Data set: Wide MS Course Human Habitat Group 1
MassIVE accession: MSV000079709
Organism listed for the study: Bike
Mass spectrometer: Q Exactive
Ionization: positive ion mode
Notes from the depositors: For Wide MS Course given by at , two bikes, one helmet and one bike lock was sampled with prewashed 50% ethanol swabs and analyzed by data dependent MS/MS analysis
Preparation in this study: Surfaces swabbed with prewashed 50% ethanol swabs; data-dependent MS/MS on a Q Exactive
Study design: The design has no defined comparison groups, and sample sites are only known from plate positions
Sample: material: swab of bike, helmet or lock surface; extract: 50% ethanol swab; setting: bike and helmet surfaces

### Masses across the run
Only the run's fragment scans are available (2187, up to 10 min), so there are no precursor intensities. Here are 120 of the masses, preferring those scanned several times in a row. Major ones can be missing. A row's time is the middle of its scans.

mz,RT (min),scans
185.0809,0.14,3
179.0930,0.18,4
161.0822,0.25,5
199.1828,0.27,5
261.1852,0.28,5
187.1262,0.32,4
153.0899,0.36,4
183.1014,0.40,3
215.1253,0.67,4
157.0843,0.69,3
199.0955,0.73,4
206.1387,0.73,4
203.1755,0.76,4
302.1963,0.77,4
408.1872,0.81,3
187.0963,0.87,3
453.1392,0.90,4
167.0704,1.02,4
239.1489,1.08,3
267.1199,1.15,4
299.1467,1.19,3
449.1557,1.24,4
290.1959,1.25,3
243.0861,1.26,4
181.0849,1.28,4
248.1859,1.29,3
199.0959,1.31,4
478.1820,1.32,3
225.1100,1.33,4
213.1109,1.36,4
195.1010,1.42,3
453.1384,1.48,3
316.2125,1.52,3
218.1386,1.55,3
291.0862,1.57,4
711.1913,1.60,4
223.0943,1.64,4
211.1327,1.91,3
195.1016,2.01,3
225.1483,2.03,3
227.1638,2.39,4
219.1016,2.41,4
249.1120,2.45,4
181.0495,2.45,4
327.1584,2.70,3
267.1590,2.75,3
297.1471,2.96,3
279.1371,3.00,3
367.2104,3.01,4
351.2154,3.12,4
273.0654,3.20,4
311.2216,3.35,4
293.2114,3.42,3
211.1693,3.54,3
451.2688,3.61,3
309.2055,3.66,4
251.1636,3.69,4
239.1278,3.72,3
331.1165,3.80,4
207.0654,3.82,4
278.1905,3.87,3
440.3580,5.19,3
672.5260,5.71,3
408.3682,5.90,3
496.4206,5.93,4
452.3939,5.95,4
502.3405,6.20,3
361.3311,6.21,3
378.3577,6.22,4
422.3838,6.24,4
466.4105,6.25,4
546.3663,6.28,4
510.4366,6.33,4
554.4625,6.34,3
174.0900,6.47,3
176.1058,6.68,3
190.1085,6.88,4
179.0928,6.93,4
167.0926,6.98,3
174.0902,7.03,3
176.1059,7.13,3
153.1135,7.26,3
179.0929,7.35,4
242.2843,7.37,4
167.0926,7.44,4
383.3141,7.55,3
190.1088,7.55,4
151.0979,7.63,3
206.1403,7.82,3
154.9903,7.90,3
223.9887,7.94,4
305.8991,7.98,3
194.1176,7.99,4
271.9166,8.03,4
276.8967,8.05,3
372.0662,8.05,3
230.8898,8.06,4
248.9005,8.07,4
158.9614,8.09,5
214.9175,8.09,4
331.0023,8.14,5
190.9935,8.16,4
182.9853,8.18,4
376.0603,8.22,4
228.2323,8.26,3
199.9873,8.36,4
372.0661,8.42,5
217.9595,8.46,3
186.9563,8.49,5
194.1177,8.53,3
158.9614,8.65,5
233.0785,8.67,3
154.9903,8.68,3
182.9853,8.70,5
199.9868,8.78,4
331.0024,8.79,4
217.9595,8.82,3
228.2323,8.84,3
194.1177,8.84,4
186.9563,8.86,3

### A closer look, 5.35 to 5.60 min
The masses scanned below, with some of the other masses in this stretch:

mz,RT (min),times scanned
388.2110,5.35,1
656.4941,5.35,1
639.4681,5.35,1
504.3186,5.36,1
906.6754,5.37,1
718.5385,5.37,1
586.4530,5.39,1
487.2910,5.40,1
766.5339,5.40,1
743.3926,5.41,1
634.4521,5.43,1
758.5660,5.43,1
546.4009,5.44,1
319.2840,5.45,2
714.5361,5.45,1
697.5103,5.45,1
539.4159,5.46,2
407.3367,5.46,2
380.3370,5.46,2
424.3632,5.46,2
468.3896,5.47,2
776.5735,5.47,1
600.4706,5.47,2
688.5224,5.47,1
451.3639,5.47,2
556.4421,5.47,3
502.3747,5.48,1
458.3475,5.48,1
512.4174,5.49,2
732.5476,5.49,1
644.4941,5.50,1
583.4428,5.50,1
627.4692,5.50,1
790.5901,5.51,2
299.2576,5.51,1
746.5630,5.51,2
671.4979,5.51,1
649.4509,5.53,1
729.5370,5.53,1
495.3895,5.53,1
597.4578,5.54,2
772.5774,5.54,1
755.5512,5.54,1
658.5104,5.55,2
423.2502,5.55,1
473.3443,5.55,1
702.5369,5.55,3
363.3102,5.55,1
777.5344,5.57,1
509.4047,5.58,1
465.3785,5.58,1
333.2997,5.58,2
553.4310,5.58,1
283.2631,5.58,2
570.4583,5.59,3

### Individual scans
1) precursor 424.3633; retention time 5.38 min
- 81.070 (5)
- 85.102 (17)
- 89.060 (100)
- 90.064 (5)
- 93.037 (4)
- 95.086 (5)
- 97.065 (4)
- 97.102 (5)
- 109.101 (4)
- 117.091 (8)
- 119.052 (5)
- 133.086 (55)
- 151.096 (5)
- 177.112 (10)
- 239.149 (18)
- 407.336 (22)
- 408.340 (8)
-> Likely Laureth-5, CCCCCCCCCCCCOCCOCCOCCOCCOCCO or a close isomer (C22H46O6, [M+NH4]+). (p = 0.79). Likely class: Organooxygen compounds.
Fragment ions:
- 81.070: C6H9+
- 85.102: C6H13+
- 95.086: C7H11+
- 97.065: C6H9O+
- 97.102: C7H13+
- 109.101: C8H13+
- 117.091: C6H13O2+
- 151.096: C6H15O4+
- 239.149: C10H23O6+
- 407.336: C22H47O6+ (NH3 lost)

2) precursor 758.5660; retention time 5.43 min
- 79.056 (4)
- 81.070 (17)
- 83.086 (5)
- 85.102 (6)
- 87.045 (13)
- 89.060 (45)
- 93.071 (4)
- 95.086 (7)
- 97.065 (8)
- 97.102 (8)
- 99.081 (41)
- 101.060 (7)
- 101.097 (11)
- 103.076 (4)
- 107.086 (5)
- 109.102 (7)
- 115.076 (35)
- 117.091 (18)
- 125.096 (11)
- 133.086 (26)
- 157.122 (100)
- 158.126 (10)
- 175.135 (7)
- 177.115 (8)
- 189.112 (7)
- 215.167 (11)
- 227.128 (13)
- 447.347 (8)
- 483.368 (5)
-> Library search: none. No confident formula. Small ions: 157.122 C9H17O2+, 133.086 C6H13O3+, 125.096 C8H13O+, 117.091 C6H13O2+, 115.076 C6H11O2+, 109.102 C8H13+, 107.086 C8H11+, 101.097 C6H13O+, 101.060 C5H9O2+, 99.081 C6H11O+, 97.102 C7H13+, 97.065 C6H9O+, 95.086 C7H11+, 89.060 C4H9O2+, 87.045 C4H7O2+, 85.102 C6H13+, 83.086 C6H11+, 81.070 C6H9+.

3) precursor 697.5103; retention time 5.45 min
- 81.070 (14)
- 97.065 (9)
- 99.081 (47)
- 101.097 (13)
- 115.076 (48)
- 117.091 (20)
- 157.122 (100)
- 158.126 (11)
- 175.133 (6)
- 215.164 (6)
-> Best ion formula, uncertain: C36H73O12+. (p = 0.56).
Ranked candidates for C36H72O12 [M+H]+:
- C=CCOCC(C)OCC(C)OCC(C)OCC(C)OCC(C)OCC(C)OCC(C)OCC(C)OCC(C)OCC(C)OCC(C)O (in silico), p=0.12
- other, p=0.88
Fragment ions:
- 81.070: C6H9+
- 97.065: C6H9O+
- 99.081: C6H11O+
- 101.097: C6H13O+
- 115.076: C6H11O2+
- 117.091: C6H13O2+
- 157.122: C9H17O2+
- 175.133: C9H19O3+
- 215.164: C12H23O3+

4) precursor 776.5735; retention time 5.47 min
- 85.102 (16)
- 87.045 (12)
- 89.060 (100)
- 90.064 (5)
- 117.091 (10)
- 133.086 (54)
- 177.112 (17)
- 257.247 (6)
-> C38H82NO14+; most likely C38H78O14 as [M+NH4]+. No structure assigned. (p = 0.91). Likely class: Organooxygen compounds.
Fragment ions:
- 85.102: C6H13+
- 87.045: C4H7O2+
- 89.060: C4H9O2+
- 117.091: C6H13O2+
- 133.086: C6H13O3+
- 177.112: C8H17O4+
- 257.247: C16H33O2+

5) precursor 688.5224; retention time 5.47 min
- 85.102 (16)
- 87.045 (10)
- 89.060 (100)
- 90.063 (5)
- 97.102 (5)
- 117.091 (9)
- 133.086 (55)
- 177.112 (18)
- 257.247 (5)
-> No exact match. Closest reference: Polidocanol, CCCCCCCCCCCCOCCOCCOCCOCCOCCOCCOCCOCCOCCO ([M+NH4]+ 600.4681), shifted by +88.0524 (+C4H8O2). So [M+NH4]+ of C34H70O12. The scaffold is a hypothesis.
Fragment ions:
- 85.102: C6H13+
- 87.045: C4H7O2+
- 89.060: C4H9O2+
- 97.102: C7H13+
- 117.091: C6H13O2+
- 133.086: C6H13O3+
- 177.112: C8H17O4+
- 257.247: C16H33O2+

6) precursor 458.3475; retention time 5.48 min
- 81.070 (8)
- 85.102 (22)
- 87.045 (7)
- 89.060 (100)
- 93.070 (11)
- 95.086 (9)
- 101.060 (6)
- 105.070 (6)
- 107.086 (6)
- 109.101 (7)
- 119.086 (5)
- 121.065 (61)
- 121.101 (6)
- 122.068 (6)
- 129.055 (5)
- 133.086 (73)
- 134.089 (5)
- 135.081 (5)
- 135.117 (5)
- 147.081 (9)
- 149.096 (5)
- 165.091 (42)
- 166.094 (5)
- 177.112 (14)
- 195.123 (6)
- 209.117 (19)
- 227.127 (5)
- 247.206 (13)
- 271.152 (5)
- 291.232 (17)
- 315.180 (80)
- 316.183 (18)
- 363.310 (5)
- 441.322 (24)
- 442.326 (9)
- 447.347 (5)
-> Composition C25H48NO6+; not identified further. (p = 1.00).
Fragment ions:
- 81.070: C6H9+
- 85.102: C6H13+
- 87.045: C4H7O2+
- 93.070: C7H9+
- 95.086: C7H11+
- 101.060: C5H9O2+
- 105.070: C8H9+
- 107.086: C8H11+
- 109.101: C8H13+
- 119.086: C9H11+
- 121.065: C8H9O+
- 121.101: C9H13+
- 129.055: C6H9O3+
- 135.081: C9H11O+
- 135.117: C10H15+
- 147.081: C10H11O+
- 149.096: C10H13O+
- 165.091: C10H13O2+
- 195.123: C8H19O5+
- 209.117: C12H17O3+
- 247.206: C17H27O+
- 315.180: C16H27O6+
- 363.310: C20H43O5+ (C5H5NO lost)
- 441.322: C25H45O6+ (NH3 lost)

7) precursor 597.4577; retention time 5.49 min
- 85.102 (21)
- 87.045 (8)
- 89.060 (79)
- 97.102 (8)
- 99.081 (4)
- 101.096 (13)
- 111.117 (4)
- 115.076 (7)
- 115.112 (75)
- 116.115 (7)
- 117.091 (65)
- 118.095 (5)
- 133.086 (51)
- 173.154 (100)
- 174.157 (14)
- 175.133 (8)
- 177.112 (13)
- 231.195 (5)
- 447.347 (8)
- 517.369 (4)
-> C31H65O10+; most likely C31H64O10 as [M+H]+. No structure assigned. (p = 0.91).
Ranked candidates for C31H64O10 [M+H]+:
- CCCCOCC(C)OCC(C)OCC(C)OCC(C)OCC(C)OCC(C)OCC(C)OCC(C)OCC(C)O, p=0.18
- CCCCOC(C)COC(C)COC(C)COC(C)COC(C)COC(C)COC(C)COC(C)COC(C)CO, p=0.11
- other, p=0.71
Fragment ions:
- 85.102: C6H13+
- 87.045: C4H7O2+
- 89.060: C4H9O2+
- 97.102: C7H13+
- 99.081: C6H11O+
- 101.096: C6H13O+
- 111.117: C8H15+
- 115.076: C6H11O2+
- 115.112: C7H15O+
- 117.091: C6H13O2+
- 133.086: C6H13O3+
- 173.154: C10H21O2+
- 175.133: C9H19O3+
- 177.112: C8H17O4+
- 231.195: C13H27O3+

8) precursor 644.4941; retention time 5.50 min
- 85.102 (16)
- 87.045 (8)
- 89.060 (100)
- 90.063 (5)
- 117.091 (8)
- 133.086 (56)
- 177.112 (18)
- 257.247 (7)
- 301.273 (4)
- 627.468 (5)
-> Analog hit: Polidocanol | CCCCCCCCCCCCOCCOCCOCCOCCOCCOCCOCCOCCOCCO | [M+NH4]+ | delta +44.0262 | +C2H4O. Likely C32H66O11, observed as [M+NH4]+. The scaffold is a hypothesis.
Fragment ions:
- 85.102: C6H13+
- 87.045: C4H7O2+
- 89.060: C4H9O2+
- 117.091: C6H13O2+
- 133.086: C6H13O3+
- 177.112: C8H17O4+
- 257.247: C16H33O2+
- 301.273: C18H37O3+
- 627.468: C32H67O11+ (NH3 lost)

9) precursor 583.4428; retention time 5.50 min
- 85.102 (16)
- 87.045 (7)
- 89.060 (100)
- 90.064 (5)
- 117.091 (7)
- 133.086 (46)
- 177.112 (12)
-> Likely Polidocanol, CCCCCCCCCCCCOCCOCCOCCOCCOCCOCCOCCOCCOCCO or a close isomer (C30H62O10, [M+H]+). (p = 0.83). Likely class: Organooxygen compounds.
Fragment ions:
- 85.102: C6H13+
- 87.045: C4H7O2+
- 89.060: C4H9O2+
- 117.091: C6H13O2+
- 133.086: C6H13O3+
- 177.112: C8H17O4+

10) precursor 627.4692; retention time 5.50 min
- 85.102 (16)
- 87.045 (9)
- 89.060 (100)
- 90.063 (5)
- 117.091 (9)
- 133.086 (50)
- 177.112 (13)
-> Comes out with scan 8, and together they fit one molecule, C32H66O11, as [M+NH4]+ there and [M+H]+ here. [M+H]+ of C32H66O11; a weak lead is CCCCCCCCCCCCOCCOCCOCCOCCOCCOCCOCCOCCOCCOCCO or something close to it. (p = 0.56).
Fragment ions:
- 85.102: C6H13+
- 87.045: C4H7O2+
- 89.060: C4H9O2+
- 117.091: C6H13O2+
- 133.086: C6H13O3+
- 177.112: C8H17O4+

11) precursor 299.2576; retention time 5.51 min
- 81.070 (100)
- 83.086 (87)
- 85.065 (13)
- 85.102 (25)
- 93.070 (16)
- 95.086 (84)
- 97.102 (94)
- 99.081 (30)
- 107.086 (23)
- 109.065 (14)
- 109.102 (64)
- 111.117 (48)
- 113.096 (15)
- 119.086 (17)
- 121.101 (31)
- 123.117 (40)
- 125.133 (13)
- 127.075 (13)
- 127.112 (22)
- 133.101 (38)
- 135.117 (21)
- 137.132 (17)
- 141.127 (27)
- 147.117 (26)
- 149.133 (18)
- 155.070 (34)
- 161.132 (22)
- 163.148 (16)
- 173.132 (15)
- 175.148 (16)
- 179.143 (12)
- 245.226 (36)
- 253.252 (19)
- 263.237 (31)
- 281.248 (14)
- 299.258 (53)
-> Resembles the [M+H]+ spectrum of FA 18:2 (m/z 281.2475); the precursor differs by +H2O. That gives C18H35O3+. Reads as water added: a hydrated form, or a less dehydrated ion of the same compound. The formula is firmer than the structure.
Fragment ions:
- 81.070: C6H9+
- 83.086: C6H11+
- 85.065: C5H9O+
- 85.102: C6H13+
- 93.070: C7H9+
- 95.086: C7H11+
- 97.102: C7H13+
- 99.081: C6H11O+
- 107.086: C8H11+
- 109.065: C7H9O+
- 109.102: C8H13+
- 111.117: C8H15+
- 113.096: C7H13O+
- 119.086: C9H11+
- 121.101: C9H13+
- 123.117: C9H15+
- 125.133: C9H17+
- 127.112: C8H15O+
- 133.101: C10H13+
- 135.117: C10H15+
- 137.132: C10H17+
- 141.127: C9H17O+
- 147.117: C11H15+
- 149.133: C11H17+
- 161.132: C12H17+
- 163.148: C12H19+
- 245.226: C18H29+ (3 H2O lost)
- 263.237: C18H31O+ (2 H2O lost)
- 281.248: C18H33O2+ (H2O lost)
- 299.258: C18H35O3+ precursor

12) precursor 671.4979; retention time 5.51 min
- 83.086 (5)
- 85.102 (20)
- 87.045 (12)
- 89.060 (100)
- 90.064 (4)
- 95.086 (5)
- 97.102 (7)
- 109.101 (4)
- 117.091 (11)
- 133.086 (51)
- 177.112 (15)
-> Comes out with scan 5, and the two masses fit one molecule, C34H70O12, as [M+NH4]+ there and [M+H]+ here. Going by this scan only: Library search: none. No confident formula. Small ions: 133.086 C6H13O3+, 117.091 C6H13O2+, 97.102 C7H13+, 89.060 C4H9O2+, 87.045 C4H7O2+, 85.102 C6H13+.

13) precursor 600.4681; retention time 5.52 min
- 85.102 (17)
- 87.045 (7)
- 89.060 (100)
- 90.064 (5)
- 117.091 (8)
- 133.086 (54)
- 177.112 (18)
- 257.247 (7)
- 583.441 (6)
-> Elutes with scan 9, and together they fit one molecule, C30H62O10, as [M+H]+ there and [M+NH4]+ here. That would make the ion C30H66NO10+.
Ranked candidates for C30H62O10 [M+NH4]+:
- CCCCCCCCCCOCC(C)OCC(C)OCCOCCOCCOCCOCCOCCOCCO, p=0.51
- Polidocanol, CCCCCCCCCCCCOCCOCCOCCOCCOCCOCCOCCOCCOCCO, p=0.03
- other, p=0.46
Fragment ions:
- 85.102: C6H13+
- 87.045: C4H7O2+
- 89.060: C4H9O2+
- 117.091: C6H13O2+
- 133.086: C6H13O3+
- 177.112: C8H17O4+
- 257.247: C16H33O2+
- 583.441: C30H63O10+ (NH3 lost)

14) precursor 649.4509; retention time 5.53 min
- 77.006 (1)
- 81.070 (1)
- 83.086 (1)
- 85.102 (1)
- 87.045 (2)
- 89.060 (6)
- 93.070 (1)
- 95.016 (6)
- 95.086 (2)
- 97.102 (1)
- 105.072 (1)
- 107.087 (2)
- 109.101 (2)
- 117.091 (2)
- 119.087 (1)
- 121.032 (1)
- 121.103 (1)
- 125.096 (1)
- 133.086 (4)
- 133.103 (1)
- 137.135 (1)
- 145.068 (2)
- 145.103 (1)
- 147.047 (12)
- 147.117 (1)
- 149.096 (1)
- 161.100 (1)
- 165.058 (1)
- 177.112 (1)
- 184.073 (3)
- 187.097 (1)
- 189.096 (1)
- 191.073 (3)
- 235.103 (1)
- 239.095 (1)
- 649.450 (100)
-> Elutes with scan 10, and the two masses fit one molecule, C32H66O11, as [M+H]+ there and [M+Na]+ here. The ion is then C32H66NaO11+.

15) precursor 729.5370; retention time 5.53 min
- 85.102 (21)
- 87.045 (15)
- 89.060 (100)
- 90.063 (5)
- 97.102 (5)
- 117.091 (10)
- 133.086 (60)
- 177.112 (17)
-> C37H77O13+; most likely C37H76O13 as [M+H]+. No structure assigned. (p = 0.94).
Fragment ions:
- 85.102: C6H13+
- 87.045: C4H7O2+
- 89.060: C4H9O2+
- 97.102: C7H13+
- 117.091: C6H13O2+
- 133.086: C6H13O3+
- 177.112: C8H17O4+

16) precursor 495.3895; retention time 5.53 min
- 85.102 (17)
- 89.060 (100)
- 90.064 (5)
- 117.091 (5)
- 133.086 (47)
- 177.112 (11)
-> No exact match. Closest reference: Laureth-5, CCCCCCCCCCCCOCCOCCOCCOCCOCCO ([M+H]+ 407.3367), shifted by +88.0524 (+C4H8O2). Ion C26H55O8+, neutral C26H54O8. The scaffold is a hypothesis.
Fragment ions:
- 85.102: C6H13+
- 89.060: C4H9O2+
- 117.091: C6H13O2+
- 133.086: C6H13O3+
- 177.112: C8H17O4+

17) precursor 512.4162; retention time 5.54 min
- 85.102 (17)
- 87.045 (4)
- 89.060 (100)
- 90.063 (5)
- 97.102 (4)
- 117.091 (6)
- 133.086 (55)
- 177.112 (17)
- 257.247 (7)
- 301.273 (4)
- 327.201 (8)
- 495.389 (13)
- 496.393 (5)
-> Appears at about the same time as scan 16, and together they fit one molecule, C26H54O8, as [M+H]+ there and [M+NH4]+ here. Likely Dodecylheptaglycol, CCCCCCCCCCCCOCCOCCOCCOCCOCCOCCOCCO or a close isomer (C26H54O8, [M+NH4]+). (p = 0.70). Likely class: Organooxygen compounds.
Fragment ions:
- 85.102: C6H13+
- 87.045: C4H7O2+
- 89.060: C4H9O2+
- 97.102: C7H13+
- 117.091: C6H13O2+
- 133.086: C6H13O3+
- 177.112: C8H17O4+
- 257.247: C16H33O2+
- 327.201: C14H31O8+
- 495.389: C26H55O8+ (NH3 lost)

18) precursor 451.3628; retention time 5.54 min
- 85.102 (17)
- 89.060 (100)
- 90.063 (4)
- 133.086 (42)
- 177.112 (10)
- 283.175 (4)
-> Composition C24H51O7+; not identified further. (p = 1.00). Likely class: Organooxygen compounds.
Fragment ions:
- 85.102: C6H13+
- 283.175: C12H27O7+

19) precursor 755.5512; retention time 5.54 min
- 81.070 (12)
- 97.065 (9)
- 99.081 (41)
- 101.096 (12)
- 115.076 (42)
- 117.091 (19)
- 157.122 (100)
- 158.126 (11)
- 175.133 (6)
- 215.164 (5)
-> Best ion formula, uncertain: C39H79O13+. (p = 0.58).
Ranked candidates for C39H78O13 [M+H]+:
- C=CCOCC(C)OCC(C)OCC(C)OCC(C)OCC(C)OCC(C)OCC(C)OCC(C)OCC(C)OCC(C)OCC(C)OCC(C)O (in silico), p=0.12
- other, p=0.88
Fragment ions:
- 81.070: C6H9+
- 97.065: C6H9O+
- 99.081: C6H11O+
- 101.096: C6H13O+
- 115.076: C6H11O2+
- 117.091: C6H13O2+
- 157.122: C9H17O2+
- 175.133: C9H19O3+
- 215.164: C12H23O3+

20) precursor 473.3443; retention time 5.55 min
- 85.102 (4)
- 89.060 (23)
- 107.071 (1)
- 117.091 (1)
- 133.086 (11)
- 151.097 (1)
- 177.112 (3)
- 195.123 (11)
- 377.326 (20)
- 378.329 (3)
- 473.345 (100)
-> [M+Na]+ of C24H50O7; a weak lead is Hexaethylene glycol monododecyl ether, CCCCCCCCCCCCOCCOCCOCCOCCOCCOCCO or something close to it. (p = 0.52). Likely class: Organooxygen compounds. This ion alone may not settle the call.
Fragment ions:
- 85.102: C6H13+
- 107.071: C4H11O3+
- 117.091: C6H13O2+
- 151.097: C6H15O4+
- 195.123: C8H19O5+
- 377.326: C21H45O5+ (C3H5NaO2 lost)
- 473.345: C24H50NaO7+ precursor

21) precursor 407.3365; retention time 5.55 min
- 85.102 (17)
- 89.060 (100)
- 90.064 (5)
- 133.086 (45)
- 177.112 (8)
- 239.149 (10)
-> Comes out with scan 1, and the two masses fit one molecule, C22H46O6, as [M+NH4]+ there and [M+H]+ here. [M+H]+ of C22H46O6. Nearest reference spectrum Laureth-5, C(COCCOCCOCCCCCCCCCCCC)OCCOCCO; the fit is partial, so an isomer is as likely. Chain, branch and double-bond positions are not determined.
Fragment ions:
- 85.102: C6H13+
- 239.149: C10H23O6+

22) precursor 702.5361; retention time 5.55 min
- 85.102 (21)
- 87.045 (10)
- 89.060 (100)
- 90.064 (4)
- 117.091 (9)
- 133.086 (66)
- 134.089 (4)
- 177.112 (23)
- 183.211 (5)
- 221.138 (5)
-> C35H76NO12+; most likely C35H72O12 as [M+NH4]+. No structure assigned. (p = 0.92).
Fragment ions:
- 85.102: C6H13+
- 87.045: C4H7O2+
- 89.060: C4H9O2+
- 117.091: C6H13O2+
- 133.086: C6H13O3+
- 177.112: C8H17O4+
- 183.211: C13H27+
- 221.138: C10H21O5+

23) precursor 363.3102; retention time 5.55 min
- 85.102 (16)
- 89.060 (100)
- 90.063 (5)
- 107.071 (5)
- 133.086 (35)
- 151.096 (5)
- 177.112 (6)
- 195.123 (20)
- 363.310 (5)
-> Composition C20H43O5+; not identified further. (p = 1.00).
Fragment ions:
- 85.102: C6H13+
- 107.071: C4H11O3+
- 151.096: C6H15O4+
- 195.123: C8H19O5+
- 363.310: C20H43O5+ precursor

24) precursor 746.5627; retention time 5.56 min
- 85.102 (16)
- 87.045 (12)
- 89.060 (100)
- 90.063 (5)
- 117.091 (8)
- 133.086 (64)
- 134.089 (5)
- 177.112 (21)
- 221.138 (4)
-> Elutes with scan 15, and the two masses fit one molecule, C37H76O13, as [M+H]+ there and [M+NH4]+ here. [M+NH4]+ of C37H76O13; a weak lead is CCCCCCCCCCCCCOCCOCCOCCOCCOCCOCCOCCOCCOCCOCCOCCOCCO or something close to it. (p = 0.51).
Ranked candidates for C37H76O13 [M+NH4]+:
- CCCCCCCCCCCCCOCCOCCOCCOCCOCCOCCOCCOCCOCCOCCOCCOCCO, p=0.37
- CC(C)CCCCCCCCCCOCCOCCOCCOCCOCCOCCOCCOCCOCCOCCOCCOCCO, p=0.04
- other, p=0.59
Fragment ions:
- 85.102: C6H13+
- 87.045: C4H7O2+
- 89.060: C4H9O2+
- 117.091: C6H13O2+
- 133.086: C6H13O3+
- 177.112: C8H17O4+
- 221.138: C10H21O5+

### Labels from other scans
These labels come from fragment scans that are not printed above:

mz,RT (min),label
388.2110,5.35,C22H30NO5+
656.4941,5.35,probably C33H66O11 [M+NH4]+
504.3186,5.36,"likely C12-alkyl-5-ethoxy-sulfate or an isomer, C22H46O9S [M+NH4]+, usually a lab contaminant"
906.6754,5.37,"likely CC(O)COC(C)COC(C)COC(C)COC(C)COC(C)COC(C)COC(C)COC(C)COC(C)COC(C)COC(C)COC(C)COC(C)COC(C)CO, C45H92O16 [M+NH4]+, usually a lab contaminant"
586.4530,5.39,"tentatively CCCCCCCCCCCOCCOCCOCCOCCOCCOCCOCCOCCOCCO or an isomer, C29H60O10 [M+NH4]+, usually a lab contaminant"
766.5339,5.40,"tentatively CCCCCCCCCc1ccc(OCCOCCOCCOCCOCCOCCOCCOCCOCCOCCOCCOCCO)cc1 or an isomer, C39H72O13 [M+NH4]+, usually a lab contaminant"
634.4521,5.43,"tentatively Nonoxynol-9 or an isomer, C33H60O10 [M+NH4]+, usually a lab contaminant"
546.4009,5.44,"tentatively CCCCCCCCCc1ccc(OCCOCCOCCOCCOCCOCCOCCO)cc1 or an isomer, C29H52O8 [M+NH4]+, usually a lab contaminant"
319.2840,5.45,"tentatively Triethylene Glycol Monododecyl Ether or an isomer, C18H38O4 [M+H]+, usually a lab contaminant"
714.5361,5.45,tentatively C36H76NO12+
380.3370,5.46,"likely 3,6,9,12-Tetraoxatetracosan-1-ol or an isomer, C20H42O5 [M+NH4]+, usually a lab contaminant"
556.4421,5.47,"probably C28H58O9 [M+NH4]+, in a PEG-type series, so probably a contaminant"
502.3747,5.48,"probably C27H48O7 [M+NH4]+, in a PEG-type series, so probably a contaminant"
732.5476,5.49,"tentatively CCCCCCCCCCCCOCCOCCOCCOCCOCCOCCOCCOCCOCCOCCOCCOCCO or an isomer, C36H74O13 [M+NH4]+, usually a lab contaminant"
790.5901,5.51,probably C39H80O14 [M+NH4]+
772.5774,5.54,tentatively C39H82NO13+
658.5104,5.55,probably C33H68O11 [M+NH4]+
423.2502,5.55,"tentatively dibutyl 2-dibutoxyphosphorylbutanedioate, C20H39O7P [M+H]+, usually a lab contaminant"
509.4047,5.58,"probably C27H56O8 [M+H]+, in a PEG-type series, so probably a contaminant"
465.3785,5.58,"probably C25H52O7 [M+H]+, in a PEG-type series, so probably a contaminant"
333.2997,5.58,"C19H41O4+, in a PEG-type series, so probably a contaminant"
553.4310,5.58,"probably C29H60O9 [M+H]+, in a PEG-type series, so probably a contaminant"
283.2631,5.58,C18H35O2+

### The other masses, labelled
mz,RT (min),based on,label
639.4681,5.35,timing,probably [M+H]+ of the molecule that gives 656.4941 (C33H66O11)
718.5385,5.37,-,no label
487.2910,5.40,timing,"probably [M+H]+ of the molecule that gives 504.3186 (likely C12-alkyl-5-ethoxy-sulfate or an isomer), usually a lab contaminant"
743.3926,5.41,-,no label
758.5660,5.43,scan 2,no label
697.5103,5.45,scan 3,tentatively C36H73O12+
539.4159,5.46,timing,"probably [M+H]+ of the molecule that gives 556.4421 (C28H58O9), in a PEG-type series, so probably a contaminant"
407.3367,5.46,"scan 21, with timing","probably [M+H]+ of the molecule that gives 424.3632 (likely Laureth-5 or an isomer), usually a lab contaminant"
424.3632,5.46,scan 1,"likely Laureth-5 or an isomer, C22H46O6 [M+NH4]+, usually a lab contaminant"
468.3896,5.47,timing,"probably [M+NH4]+ of the molecule that gives 473.3443 (tentatively Hexaethylene glycol monododecyl ether or an isomer), usually a lab contaminant"
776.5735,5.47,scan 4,probably C38H78O14 [M+NH4]+
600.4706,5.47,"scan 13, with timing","probably [M+NH4]+ of the molecule that gives 583.4428 (likely Polidocanol or an isomer), usually a lab contaminant"
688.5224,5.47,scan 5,probably C34H70O12 [M+NH4]+
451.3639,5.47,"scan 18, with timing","probably [M+H]+ of the molecule that gives 473.3443 (tentatively Hexaethylene glycol monododecyl ether or an isomer), usually a lab contaminant"
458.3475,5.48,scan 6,"C25H48NO6+, in a PEG-type series, so probably a contaminant"
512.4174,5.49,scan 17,"likely Dodecylheptaglycol or an isomer, C26H54O8 [M+NH4]+, usually a lab contaminant"
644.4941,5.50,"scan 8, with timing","probably [M+NH4]+ of the molecule that gives 627.4692 (tentatively CCCCCCCCCCCCOCCOCCOCCOCCOCCOCCOCCOCCOCCOCCO or an isomer), usually a lab contaminant"
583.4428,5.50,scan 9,"likely Polidocanol or an isomer, C30H62O10 [M+H]+, usually a lab contaminant"
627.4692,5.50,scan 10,"tentatively CCCCCCCCCCCCOCCOCCOCCOCCOCCOCCOCCOCCOCCOCCO or an isomer, C32H66O11 [M+H]+, usually a lab contaminant"
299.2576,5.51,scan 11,C18H35O3+
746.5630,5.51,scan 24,"tentatively CCCCCCCCCCCCCOCCOCCOCCOCCOCCOCCOCCOCCOCCOCCOCCOCCO or an isomer, C37H76O13 [M+NH4]+, usually a lab contaminant"
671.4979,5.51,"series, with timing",probably [M+H]+ of the molecule that gives 688.5224 (C34H70O12)
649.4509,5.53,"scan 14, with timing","probably [M+Na]+ of the molecule that gives 627.4692 (tentatively CCCCCCCCCCCCOCCOCCOCCOCCOCCOCCOCCOCCOCCOCCO or an isomer), usually a lab contaminant"
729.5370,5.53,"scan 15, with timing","probably [M+H]+ of the molecule that gives 746.5630 (C37H76O13), usually a lab contaminant"
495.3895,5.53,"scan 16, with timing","probably [M+H]+ of the molecule that gives 512.4174 (likely Dodecylheptaglycol or an isomer), usually a lab contaminant"
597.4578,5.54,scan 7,probably C31H64O10 [M+H]+
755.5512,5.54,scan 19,tentatively C39H79O13+
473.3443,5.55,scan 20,"tentatively Hexaethylene glycol monododecyl ether or an isomer, C24H50O7 [M+Na]+, usually a lab contaminant"
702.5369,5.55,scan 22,probably C35H72O12 [M+NH4]+
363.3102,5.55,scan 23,"C20H43O5+, in a PEG-type series, so probably a contaminant"
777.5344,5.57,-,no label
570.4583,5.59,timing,"probably [M+NH4]+ of the molecule that gives 553.4310 (C29H60O9), in a PEG-type series, so probably a contaminant"

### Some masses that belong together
- At 5.35 min, 2 masses probably come from one molecule, C33H66O11: 656.4941 [M+NH4]+ and 639.4681 [M+H]+.
- At 5.36 min, 2 masses probably come from one molecule, likely C12-alkyl-5-ethoxy-sulfate or an isomer (C22H46O9S), usually a lab contaminant: 504.3186 [M+NH4]+ and 487.2910 [M+H]+.
- At 5.46 min, 2 masses probably come from one molecule, likely Laureth-5 or an isomer (C22H46O6), usually a lab contaminant: 424.3632 [M+NH4]+ and 407.3367 [M+H]+.
- At 5.47 min, 2 masses probably come from one molecule, C34H70O12: 688.5224 [M+NH4]+ and 671.4979 [M+H]+.
- At 5.47 min, 2 masses probably come from one molecule, C28H58O9, in a PEG-type series, so probably a contaminant: 556.4421 [M+NH4]+ and 539.4159 [M+H]+.
- At 5.49 min, 2 masses probably come from one molecule, likely Dodecylheptaglycol or an isomer (C26H54O8), usually a lab contaminant: 512.4174 [M+NH4]+ and 495.3895 [M+H]+.
- At 5.50 min, 2 masses probably come from one molecule, likely Polidocanol or an isomer (C30H62O10), usually a lab contaminant: 583.4428 [M+H]+ and 600.4706 [M+NH4]+.
- At 5.50 min, 3 masses probably come from one molecule, tentatively CCCCCCCCCCCCOCCOCCOCCOCCOCCOCCOCCOCCOCCOCCO or an isomer (C32H66O11), usually a lab contaminant: 627.4692 [M+H]+, 649.4509 [M+Na]+ and 644.4941 [M+NH4]+.
- At 5.51 min, 2 masses probably come from one molecule, tentatively CCCCCCCCCCCCCOCCOCCOCCOCCOCCOCCOCCOCCOCCOCCOCCOCCO or an isomer (C37H76O13), usually a lab contaminant: 746.5630 [M+NH4]+ and 729.5370 [M+H]+.
- At 5.55 min, 3 masses probably come from one molecule, tentatively Hexaethylene glycol monododecyl ether or an isomer (C24H50O7), usually a lab contaminant: 473.3443 [M+Na]+, 451.3639 [M+H]+ and 468.3896 [M+NH4]+.
- At 5.58 min, 2 masses probably come from one molecule, C29H60O9, in a PEG-type series, so probably a contaminant: 553.4310 [M+H]+ and 570.4583 [M+NH4]+.